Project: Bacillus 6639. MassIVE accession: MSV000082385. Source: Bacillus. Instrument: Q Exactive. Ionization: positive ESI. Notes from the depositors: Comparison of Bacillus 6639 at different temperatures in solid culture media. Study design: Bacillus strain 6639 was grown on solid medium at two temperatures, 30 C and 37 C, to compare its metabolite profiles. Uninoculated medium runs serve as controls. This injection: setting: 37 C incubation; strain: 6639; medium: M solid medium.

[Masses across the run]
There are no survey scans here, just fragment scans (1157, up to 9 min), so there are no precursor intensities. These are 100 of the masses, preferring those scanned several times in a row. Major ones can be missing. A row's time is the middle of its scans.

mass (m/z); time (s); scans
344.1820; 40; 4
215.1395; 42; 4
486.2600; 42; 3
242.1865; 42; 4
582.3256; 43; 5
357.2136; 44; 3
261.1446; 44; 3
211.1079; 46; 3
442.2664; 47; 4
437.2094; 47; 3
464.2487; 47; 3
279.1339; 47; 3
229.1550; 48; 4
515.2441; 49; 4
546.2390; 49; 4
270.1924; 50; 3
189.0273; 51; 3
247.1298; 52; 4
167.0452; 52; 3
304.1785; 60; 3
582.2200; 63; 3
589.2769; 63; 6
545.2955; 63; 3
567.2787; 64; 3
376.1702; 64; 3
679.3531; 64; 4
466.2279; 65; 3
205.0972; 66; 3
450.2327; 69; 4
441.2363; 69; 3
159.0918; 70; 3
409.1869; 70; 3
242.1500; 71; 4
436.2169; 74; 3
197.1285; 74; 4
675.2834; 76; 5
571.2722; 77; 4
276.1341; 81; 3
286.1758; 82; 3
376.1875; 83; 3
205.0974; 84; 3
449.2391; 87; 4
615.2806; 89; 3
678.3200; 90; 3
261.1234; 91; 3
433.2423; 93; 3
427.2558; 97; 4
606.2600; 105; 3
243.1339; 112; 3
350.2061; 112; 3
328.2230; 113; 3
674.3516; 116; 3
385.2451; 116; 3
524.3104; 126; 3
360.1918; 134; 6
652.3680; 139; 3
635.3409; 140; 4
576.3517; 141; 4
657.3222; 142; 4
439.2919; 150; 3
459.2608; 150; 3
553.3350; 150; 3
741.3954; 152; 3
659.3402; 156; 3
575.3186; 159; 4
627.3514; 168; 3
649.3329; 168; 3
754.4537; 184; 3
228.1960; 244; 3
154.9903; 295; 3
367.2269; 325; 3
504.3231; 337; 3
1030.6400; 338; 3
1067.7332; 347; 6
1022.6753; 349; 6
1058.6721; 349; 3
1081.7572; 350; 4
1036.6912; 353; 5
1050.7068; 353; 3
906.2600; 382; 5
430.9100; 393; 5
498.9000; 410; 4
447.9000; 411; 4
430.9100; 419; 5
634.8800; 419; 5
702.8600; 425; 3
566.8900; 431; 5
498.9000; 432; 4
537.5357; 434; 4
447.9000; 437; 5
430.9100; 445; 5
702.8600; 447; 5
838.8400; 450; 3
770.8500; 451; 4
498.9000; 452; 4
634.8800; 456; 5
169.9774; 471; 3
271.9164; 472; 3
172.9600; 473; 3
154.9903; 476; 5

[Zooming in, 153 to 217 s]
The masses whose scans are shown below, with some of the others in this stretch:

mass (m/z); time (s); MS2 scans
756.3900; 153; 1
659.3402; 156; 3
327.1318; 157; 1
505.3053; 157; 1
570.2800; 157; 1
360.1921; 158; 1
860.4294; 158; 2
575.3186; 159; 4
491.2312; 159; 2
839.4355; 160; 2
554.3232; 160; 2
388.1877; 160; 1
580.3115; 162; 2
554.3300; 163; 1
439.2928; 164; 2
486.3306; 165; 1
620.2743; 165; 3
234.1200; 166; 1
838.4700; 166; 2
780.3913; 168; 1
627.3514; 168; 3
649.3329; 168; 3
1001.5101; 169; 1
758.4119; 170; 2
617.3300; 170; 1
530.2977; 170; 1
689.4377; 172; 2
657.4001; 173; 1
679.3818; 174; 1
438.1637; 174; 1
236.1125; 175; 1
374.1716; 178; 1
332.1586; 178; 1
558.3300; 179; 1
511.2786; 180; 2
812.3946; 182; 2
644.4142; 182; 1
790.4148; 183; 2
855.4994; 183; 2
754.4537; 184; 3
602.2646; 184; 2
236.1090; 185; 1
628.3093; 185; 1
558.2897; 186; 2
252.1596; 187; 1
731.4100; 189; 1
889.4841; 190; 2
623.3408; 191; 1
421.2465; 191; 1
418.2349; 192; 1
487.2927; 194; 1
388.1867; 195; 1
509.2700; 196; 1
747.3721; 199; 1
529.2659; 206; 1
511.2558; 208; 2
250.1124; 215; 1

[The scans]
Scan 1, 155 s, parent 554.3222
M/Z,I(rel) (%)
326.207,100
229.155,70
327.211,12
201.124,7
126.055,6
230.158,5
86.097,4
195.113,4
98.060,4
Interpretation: Tentative formulas, best first: C31H44N3O6+, score 0.31. Small ions: 126.055 C6H8NO2+.

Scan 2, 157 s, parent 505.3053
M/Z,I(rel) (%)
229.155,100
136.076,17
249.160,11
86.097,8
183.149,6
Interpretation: Tentative formulas, best first: C31H41N2O4+, score 0.42. Small ions: 136.076 C8H10NO+, 86.097 C5H12N+. Possible markers: 136.076 (tyrosine immonium).

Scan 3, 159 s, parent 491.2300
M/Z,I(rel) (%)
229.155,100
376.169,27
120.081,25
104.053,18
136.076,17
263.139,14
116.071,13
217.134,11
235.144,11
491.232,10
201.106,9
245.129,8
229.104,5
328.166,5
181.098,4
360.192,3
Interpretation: Small ions: 136.076 C8H10NO+, 120.081 C8H10N+, 116.071 C5H10NO2+. Possible markers: 136.076 (tyrosine immonium), 120.081 (phenylalanine immonium).

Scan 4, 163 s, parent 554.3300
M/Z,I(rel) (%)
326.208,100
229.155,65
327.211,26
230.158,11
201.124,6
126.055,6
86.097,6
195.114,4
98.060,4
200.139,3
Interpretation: Small ions: 126.055 C6H8NO2+, 86.097 C5H12N+.

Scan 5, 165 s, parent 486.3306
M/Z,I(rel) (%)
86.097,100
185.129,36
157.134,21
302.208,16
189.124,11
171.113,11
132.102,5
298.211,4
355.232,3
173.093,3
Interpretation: Likely formula C23H43N5O6 ([M+H]+, ion C23H44N5O6+). Estimated probability 0.71.
Peak formulas, by exact mass: m/z 86.097 C5H12N+; m/z 132.102 C6H14NO2+; m/z 157.134 C8H17N2O+; m/z 171.113 C8H15N2O2+; m/z 185.129 C9H17N2O2+; m/z 189.124 C8H17N2O3+; m/z 302.208 C14H28N3O4+

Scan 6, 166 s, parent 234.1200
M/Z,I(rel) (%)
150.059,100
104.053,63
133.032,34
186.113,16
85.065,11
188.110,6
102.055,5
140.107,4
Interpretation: Small ions: 102.055 C4H8NO2+, 85.065 C5H9O+.

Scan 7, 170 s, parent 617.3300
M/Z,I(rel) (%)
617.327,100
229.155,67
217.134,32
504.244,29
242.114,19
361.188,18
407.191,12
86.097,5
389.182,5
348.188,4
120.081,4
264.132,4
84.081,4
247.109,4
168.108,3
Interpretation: Small ions: 120.081 C8H10N+, 86.097 C5H12N+, 84.081 C5H10N+.

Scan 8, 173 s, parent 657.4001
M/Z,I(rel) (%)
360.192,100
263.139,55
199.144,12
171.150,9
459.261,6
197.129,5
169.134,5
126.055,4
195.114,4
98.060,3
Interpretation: [M+H]+ of C34H52N6O7; probably CC(C)C(N)C(=O)NC(C(=O)NC(C(=O)N1CCCC1C(=O)N1CCCC1C(=O)NC(Cc1ccccc1)C(=O)O)C(C)C)C(C)C or a near isomer. Estimated probability 0.72. Likely class: Polypeptides.
Peak formulas, by exact mass: m/z 126.055 C6H8NO2+; m/z 169.134 C9H17N2O+; m/z 171.150 C9H19N2O+; m/z 197.129 C10H17N2O2+; m/z 199.144 C10H19N2O2+; m/z 263.139 C14H19N2O3+; m/z 360.192 C19H26N3O4+; m/z 459.261 C24H35N4O5+

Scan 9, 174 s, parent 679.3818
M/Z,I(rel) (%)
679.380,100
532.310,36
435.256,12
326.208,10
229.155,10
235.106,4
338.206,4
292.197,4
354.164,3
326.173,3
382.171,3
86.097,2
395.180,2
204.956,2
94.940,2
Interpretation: Appears at about the same time as scan 8, and together they fit one molecule, C34H52N6O7, as [M+H]+ there and [M+Na]+ here. [M+Na]+ of C34H52N6O7; probably CC(C)C(N)C(=O)NC(C(=O)NC(C(=O)N1CCCC1C(=O)N1CCCC1C(=O)NC(Cc1ccccc1)C(=O)O)C(C)C)C(C)C or a near isomer. Estimated probability 0.73. Likely class: Polypeptides.
Peak formulas, by exact mass: m/z 86.097 C5H12N+; m/z 229.155 C11H21N2O3+; m/z 235.106 C10H16N2NaO3+; m/z 292.197 C11H26N5O4+; m/z 338.206 C15H29N3NaO4+; m/z 354.164 C14H25N3NaO6+; m/z 532.310 C25H43N5NaO6+; m/z 679.380 precursor

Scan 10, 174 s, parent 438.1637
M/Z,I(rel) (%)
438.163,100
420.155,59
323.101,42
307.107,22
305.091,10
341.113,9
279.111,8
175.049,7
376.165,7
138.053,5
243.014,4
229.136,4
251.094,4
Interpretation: Tentative formulas, best first: C19H30NNaO7P+, score 0.20.

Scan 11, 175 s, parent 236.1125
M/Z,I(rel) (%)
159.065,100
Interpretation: [M+NH4]+ of C9H14O6, probably triacetin, CC(=O)OCC(COC(C)=O)OC(C)=O. Estimated probability 0.77.
Candidates for C9H14O6 [M+NH4]+, with the chance of each: 0.77 triacetin, CC(=O)OCC(COC(C)=O)OC(C)=O; 0.04 1,1-diacetyloxypropan-2-yl acetate, CC(=O)OC(C)C(OC(C)=O)OC(C)=O; 0.19 something else
Peak formulas, by exact mass: m/z 159.065 C7H11O4+ (loss of C2H7NO2)

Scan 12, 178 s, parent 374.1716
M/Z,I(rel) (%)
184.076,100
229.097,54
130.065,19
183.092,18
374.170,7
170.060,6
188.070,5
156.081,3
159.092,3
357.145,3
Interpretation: Tentative formulas, best first: C19H24N3O5+, score 0.86. Top candidate: [M+H]+ of C19H23N3O5. Under C19H24N3O5+: fragment formulas: 229.097 C13H13N2O2+, 188.070 C11H10NO2+, 184.076 C12H10NO+, 183.092 C12H11N2+, 170.060 C11H8NO+, 130.065 C9H8N+.

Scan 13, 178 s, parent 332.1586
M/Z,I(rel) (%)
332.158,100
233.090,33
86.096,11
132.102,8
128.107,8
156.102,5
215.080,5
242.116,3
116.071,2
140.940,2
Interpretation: Ion formula probably C15H23N3NaO4+. Estimated probability 0.51.
Peak formulas, by exact mass: m/z 86.096 C5H12N+; m/z 116.071 C5H10NO2+; m/z 128.107 C7H14NO+; m/z 132.102 C6H14NO2+; m/z 156.102 C8H14NO2+; m/z 215.080 C10H12N2NaO2+; m/z 233.090 C10H14N2NaO3+ (loss of C5H9NO); m/z 332.158 precursor

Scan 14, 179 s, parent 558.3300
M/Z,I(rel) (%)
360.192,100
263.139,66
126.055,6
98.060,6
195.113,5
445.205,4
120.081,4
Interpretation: [M+H]+ of C29H43N5O6; probably CC(C)C(N)C(=O)NC(C(=O)N1CCCC1C(=O)N1CCCC1C(=O)NC(Cc1ccccc1)C(=O)O)C(C)C or a near isomer. Estimated probability 0.77. Likely class: Polypeptides.
Peak formulas, by exact mass: m/z 98.060 C5H8NO+; m/z 120.081 C8H10N+; m/z 126.055 C6H8NO2+; m/z 195.113 C10H15N2O2+; m/z 263.139 C14H19N2O3+; m/z 360.192 C19H26N3O4+

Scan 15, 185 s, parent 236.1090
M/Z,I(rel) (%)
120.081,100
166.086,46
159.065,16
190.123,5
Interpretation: Small ions: 120.081 C8H10N+. Possible markers: 120.081 (phenylalanine immonium).

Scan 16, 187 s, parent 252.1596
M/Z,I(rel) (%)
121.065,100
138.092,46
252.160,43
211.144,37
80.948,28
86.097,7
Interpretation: Likely formula C14H21NO3 ([M+H]+, ion C14H22NO3+). Estimated probability 0.77.
Candidates for C14H21NO3 [M+H]+, with the chance of each: 0.15 6-hydroxy-N-[2-(4-hydroxyphenyl)ethyl]hexanamide, O=C(CCCCCO)NCCc1ccc(O)cc1 (in silico); 0.85 something else
Peak formulas, by exact mass: m/z 86.097 C5H12N+; m/z 121.065 C8H9O+; m/z 138.092 C8H12NO+; m/z 252.160 precursor

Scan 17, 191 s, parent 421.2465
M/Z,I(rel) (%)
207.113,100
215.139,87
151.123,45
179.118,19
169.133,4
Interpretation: Likely formula C21H32N4O5 ([M+H]+, ion C21H33N4O5+). Estimated probability 0.83. Likely class: Carboxylic acids and derivatives.
Peak formulas, by exact mass: m/z 151.123 C9H15N2+; m/z 169.133 C9H17N2O+; m/z 179.118 C10H15N2O+; m/z 207.113 C11H15N2O2+; m/z 215.139 C10H19N2O3+

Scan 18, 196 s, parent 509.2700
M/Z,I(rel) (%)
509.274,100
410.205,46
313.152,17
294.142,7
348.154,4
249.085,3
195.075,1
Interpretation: Tentative formulas, best first: C22H41N2O11+, score 0.22.

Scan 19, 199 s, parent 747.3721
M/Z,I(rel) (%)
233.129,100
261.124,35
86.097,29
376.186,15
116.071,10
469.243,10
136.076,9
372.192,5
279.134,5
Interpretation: Likely formula C39H50N6O9 ([M+H]+, ion C39H51N6O9+). Estimated probability 0.86.
Peak formulas, by exact mass: m/z 86.097 C5H12N+; m/z 116.071 C5H10NO2+; m/z 136.076 C8H10NO+; m/z 233.129 C13H17N2O2+; m/z 261.124 C14H17N2O3+; m/z 372.192 C20H26N3O4+; m/z 376.186 C19H26N3O5+

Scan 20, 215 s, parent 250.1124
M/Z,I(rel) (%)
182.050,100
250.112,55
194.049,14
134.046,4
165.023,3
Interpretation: [M+H]+ of C11H15N5S; best candidate, uncertain: N-(3-methylbut-2-enyl)-2-methylsulfanyl-7H-purin-6-amine, CSc1nc(NCC=C(C)C)c2[nH]cnc2n1. Estimated probability 0.61.
Candidates for C11H15N5S [M+H]+, with the chance of each: 0.61 N-(3-methylbut-2-enyl)-2-methylsulfanyl-7H-purin-6-amine, CSc1nc(NCC=C(C)C)c2[nH]cnc2n1; 0.39 something else
Peak formulas, by exact mass: m/z 134.046 C5H4N5+; m/z 182.050 C6H8N5S+ (loss of C5H8); m/z 194.049 C7H8N5S+ (loss of C4H8); m/z 250.112 precursor

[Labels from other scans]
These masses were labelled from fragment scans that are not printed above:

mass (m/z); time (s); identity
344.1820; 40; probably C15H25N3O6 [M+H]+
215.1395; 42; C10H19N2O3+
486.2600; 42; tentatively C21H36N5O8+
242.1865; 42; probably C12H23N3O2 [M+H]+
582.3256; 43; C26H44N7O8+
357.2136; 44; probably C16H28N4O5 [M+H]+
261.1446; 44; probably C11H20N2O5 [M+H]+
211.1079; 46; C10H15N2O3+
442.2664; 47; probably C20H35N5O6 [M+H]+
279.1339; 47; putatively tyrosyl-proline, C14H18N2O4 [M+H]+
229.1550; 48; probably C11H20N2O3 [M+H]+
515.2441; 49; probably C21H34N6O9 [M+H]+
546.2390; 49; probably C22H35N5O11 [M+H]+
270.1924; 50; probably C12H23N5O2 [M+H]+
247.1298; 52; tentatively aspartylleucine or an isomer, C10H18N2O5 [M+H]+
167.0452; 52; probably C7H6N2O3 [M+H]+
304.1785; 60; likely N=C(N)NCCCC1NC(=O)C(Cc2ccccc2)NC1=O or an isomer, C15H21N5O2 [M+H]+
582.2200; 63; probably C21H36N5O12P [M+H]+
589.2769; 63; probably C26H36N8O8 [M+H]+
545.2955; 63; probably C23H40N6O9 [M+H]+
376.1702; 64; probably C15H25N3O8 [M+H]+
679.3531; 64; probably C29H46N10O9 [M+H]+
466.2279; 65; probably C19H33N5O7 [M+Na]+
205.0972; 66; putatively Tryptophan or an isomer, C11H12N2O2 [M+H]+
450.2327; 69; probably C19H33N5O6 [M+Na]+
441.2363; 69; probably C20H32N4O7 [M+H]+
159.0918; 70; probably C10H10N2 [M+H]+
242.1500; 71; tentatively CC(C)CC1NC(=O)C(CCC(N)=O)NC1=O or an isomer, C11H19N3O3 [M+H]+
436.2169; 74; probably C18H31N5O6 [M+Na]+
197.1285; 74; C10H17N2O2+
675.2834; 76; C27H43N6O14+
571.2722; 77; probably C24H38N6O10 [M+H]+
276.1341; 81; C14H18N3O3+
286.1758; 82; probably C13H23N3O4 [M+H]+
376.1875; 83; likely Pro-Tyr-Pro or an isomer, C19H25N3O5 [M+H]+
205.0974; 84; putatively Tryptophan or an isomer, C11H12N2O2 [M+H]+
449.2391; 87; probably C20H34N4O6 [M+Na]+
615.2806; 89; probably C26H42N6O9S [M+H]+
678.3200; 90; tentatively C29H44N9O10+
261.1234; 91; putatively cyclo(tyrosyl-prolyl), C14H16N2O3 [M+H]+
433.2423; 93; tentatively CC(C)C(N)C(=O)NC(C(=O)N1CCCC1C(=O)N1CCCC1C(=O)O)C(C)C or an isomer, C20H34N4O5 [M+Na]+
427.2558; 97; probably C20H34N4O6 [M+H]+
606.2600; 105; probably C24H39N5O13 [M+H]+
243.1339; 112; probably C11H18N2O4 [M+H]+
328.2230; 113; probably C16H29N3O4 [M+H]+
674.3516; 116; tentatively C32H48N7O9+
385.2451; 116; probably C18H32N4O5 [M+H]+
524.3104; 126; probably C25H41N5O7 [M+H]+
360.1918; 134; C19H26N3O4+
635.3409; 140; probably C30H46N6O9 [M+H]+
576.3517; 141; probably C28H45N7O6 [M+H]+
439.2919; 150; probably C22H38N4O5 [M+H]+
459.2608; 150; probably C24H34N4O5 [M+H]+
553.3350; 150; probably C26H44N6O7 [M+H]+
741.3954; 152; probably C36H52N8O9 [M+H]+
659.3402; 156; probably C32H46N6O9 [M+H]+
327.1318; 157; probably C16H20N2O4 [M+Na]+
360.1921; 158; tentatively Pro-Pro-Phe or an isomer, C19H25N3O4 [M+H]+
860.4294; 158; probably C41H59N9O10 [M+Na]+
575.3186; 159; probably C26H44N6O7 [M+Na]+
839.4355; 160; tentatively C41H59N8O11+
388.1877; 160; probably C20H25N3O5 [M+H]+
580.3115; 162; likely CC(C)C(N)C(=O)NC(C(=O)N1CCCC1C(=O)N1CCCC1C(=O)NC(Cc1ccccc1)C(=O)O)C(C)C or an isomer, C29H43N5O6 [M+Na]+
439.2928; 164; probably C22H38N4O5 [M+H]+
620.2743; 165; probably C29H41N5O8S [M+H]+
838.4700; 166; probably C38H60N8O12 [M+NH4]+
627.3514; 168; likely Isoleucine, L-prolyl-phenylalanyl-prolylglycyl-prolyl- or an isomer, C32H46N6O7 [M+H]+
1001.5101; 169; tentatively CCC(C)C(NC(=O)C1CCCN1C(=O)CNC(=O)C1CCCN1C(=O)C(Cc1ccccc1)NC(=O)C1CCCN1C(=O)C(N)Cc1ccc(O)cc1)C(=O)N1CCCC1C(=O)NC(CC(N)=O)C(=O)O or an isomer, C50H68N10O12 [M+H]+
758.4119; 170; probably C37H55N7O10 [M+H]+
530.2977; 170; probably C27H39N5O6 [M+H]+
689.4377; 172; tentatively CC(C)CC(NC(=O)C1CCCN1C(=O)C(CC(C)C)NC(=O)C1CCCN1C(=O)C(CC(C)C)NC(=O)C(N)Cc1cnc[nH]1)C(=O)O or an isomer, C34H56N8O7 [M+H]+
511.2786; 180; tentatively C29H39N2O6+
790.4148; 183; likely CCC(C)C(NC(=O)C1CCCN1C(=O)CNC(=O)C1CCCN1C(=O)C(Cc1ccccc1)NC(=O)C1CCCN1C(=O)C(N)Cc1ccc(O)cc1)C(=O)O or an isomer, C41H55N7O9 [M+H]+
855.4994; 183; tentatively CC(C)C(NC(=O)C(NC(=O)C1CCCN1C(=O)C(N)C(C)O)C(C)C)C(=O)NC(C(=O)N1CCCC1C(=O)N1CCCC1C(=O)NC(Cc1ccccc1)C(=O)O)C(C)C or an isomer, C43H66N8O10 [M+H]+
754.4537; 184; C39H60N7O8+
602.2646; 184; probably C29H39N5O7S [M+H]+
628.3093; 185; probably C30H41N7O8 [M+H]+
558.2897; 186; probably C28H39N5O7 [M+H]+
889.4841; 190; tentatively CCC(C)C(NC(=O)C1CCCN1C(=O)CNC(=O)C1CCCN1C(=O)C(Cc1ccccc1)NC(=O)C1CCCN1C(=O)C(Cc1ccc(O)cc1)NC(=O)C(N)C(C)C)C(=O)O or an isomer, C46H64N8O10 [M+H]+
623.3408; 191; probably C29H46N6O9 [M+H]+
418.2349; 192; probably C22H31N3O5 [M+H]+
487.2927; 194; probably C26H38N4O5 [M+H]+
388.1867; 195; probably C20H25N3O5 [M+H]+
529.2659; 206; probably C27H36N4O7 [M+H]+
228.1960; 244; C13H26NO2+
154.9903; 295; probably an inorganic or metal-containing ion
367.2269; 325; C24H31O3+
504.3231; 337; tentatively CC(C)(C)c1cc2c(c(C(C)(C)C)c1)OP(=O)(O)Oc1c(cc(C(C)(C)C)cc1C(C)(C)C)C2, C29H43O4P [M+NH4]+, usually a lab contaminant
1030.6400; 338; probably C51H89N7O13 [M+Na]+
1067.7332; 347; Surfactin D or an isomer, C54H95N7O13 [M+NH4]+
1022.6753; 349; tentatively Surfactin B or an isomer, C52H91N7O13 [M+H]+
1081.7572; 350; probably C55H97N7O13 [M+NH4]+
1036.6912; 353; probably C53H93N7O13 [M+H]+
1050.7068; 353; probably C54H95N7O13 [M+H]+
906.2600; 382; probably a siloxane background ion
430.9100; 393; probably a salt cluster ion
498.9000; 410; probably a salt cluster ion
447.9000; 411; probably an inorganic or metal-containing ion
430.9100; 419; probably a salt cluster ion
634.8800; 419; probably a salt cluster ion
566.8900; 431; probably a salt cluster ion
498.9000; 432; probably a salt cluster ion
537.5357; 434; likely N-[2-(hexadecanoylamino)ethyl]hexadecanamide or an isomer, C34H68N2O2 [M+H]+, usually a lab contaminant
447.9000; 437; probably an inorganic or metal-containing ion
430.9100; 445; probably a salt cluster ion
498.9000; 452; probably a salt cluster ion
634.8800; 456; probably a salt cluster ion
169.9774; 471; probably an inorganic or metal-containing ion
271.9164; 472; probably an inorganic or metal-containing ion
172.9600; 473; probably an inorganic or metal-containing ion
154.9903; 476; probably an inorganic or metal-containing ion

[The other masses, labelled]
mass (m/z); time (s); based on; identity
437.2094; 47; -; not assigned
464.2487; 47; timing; probably [M+Na]+ of the molecule that gives 442.2664 (C20H35N5O6)
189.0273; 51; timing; probably [M+Na]+ of the molecule that gives 167.0452 (C7H6N2O3)
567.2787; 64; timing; probably [M+Na]+ of the molecule that gives 545.2955 (C23H40N6O9)
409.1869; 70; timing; probably [2M+H]+ of the molecule that gives 205.0972 (putatively Tryptophan or an isomer)
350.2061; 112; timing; probably [M+Na]+ of the molecule that gives 328.2230 (C16H29N3O4)
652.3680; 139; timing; probably [M+NH4]+ of the molecule that gives 635.3409 (C30H46N6O9)
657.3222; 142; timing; probably [M+Na]+ of the molecule that gives 635.3409 (C30H46N6O9)
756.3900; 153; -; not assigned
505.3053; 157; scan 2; not assigned
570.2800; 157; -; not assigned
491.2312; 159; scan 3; not assigned
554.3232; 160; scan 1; not assigned
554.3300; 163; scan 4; not assigned
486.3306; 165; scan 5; probably C23H43N5O6 [M+H]+
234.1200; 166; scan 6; not assigned
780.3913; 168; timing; probably [M+Na]+ of the molecule that gives 758.4119 (C37H55N7O10)
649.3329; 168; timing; probably [M+Na]+ of the molecule that gives 627.3514 (C32H46N6O7)
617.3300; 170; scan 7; not assigned
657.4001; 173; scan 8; likely CC(C)C(N)C(=O)NC(C(=O)NC(C(=O)N1CCCC1C(=O)N1CCCC1C(=O)NC(Cc1ccccc1)C(=O)O)C(C)C)C(C)C or an isomer, C34H52N6O7 [M+H]+
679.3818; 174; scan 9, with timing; probably [M+Na]+ of the molecule that gives 657.4001 (C34H52N6O7)
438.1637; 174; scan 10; not assigned
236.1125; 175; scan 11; likely triacetin, C9H14O6 [M+NH4]+
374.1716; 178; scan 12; not assigned
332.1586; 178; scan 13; tentatively C15H23N3NaO4+
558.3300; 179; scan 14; likely CC(C)C(N)C(=O)NC(C(=O)N1CCCC1C(=O)N1CCCC1C(=O)NC(Cc1ccccc1)C(=O)O)C(C)C or an isomer, C29H43N5O6 [M+H]+
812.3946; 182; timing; probably [M+Na]+ of the molecule that gives 790.4148 (C41H55N7O9)
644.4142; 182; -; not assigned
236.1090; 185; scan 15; not assigned
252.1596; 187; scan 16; probably C14H21NO3 [M+H]+
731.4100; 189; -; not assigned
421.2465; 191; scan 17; probably C21H32N4O5 [M+H]+
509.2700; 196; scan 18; not assigned
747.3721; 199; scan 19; probably C39H50N6O9 [M+H]+
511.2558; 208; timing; probably [M+H-H2O]+ of the molecule that gives 529.2659 (C27H36N4O7)
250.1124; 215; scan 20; tentatively N-(3-methylbut-2-enyl)-2-methylsulfanyl-7H-purin-6-amine, C11H15N5S [M+H]+
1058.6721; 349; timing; probably [M+Na]+ of the molecule that gives 1036.6912 (C53H93N7O13)
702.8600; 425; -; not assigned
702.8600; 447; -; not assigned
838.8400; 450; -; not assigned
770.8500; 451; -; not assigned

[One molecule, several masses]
- At 47 s, 2 masses probably come from one molecule, C20H35N5O6: 442.2664 [M+H]+ and 464.2487 [M+Na]+.
- At 52 s, 2 masses probably come from one molecule, C7H6N2O3: 167.0452 [M+H]+ and 189.0273 [M+Na]+.
- At 63 s, 2 masses probably come from one molecule, C23H40N6O9: 545.2955 [M+H]+ and 567.2787 [M+Na]+.
- At 66 s, 2 masses probably come from one molecule, putatively Tryptophan or an isomer (C11H12N2O2): 205.0972 [M+H]+ and 409.1869 [2M+H]+.
- At 113 s, 2 masses probably come from one molecule, C16H29N3O4: 328.2230 [M+H]+ and 350.2061 [M+Na]+.
- At 140 s, 3 masses probably come from one molecule, C30H46N6O9: 635.3409 [M+H]+, 657.3222 [M+Na]+ and 652.3680 [M+NH4]+.
- At 168 s, 2 masses probably come from one molecule, likely Isoleucine, L-prolyl-phenylalanyl-prolylglycyl-prolyl- or an isomer (C32H46N6O7): 627.3514 [M+H]+ and 649.3329 [M+Na]+.
- At 170 s, 2 masses probably come from one molecule, C37H55N7O10: 758.4119 [M+H]+ and 780.3913 [M+Na]+.
- At 173 s, 2 masses probably come from one molecule, likely CC(C)C(N)C(=O)NC(C(=O)NC(C(=O)N1CCCC1C(=O)N1CCCC1C(=O)NC(Cc1ccccc1)C(=O)O)C(C)C)C(C)C or an isomer (C34H52N6O7): 657.4001 [M+H]+ and 679.3818 [M+Na]+.
- At 183 s, 2 masses probably come from one molecule, likely CCC(C)C(NC(=O)C1CCCN1C(=O)CNC(=O)C1CCCN1C(=O)C(Cc1ccccc1)NC(=O)C1CCCN1C(=O)C(N)Cc1ccc(O)cc1)C(=O)O or an isomer (C41H55N7O9): 790.4148 [M+H]+ and 812.3946 [M+Na]+.
- At 206 s, 2 masses probably come from one molecule, C27H36N4O7: 529.2659 [M+H]+ and 511.2558 [M+H-H2O]+.
- At 353 s, 2 masses probably come from one molecule, C53H93N7O13: 1036.6912 [M+H]+ and 1058.6721 [M+Na]+.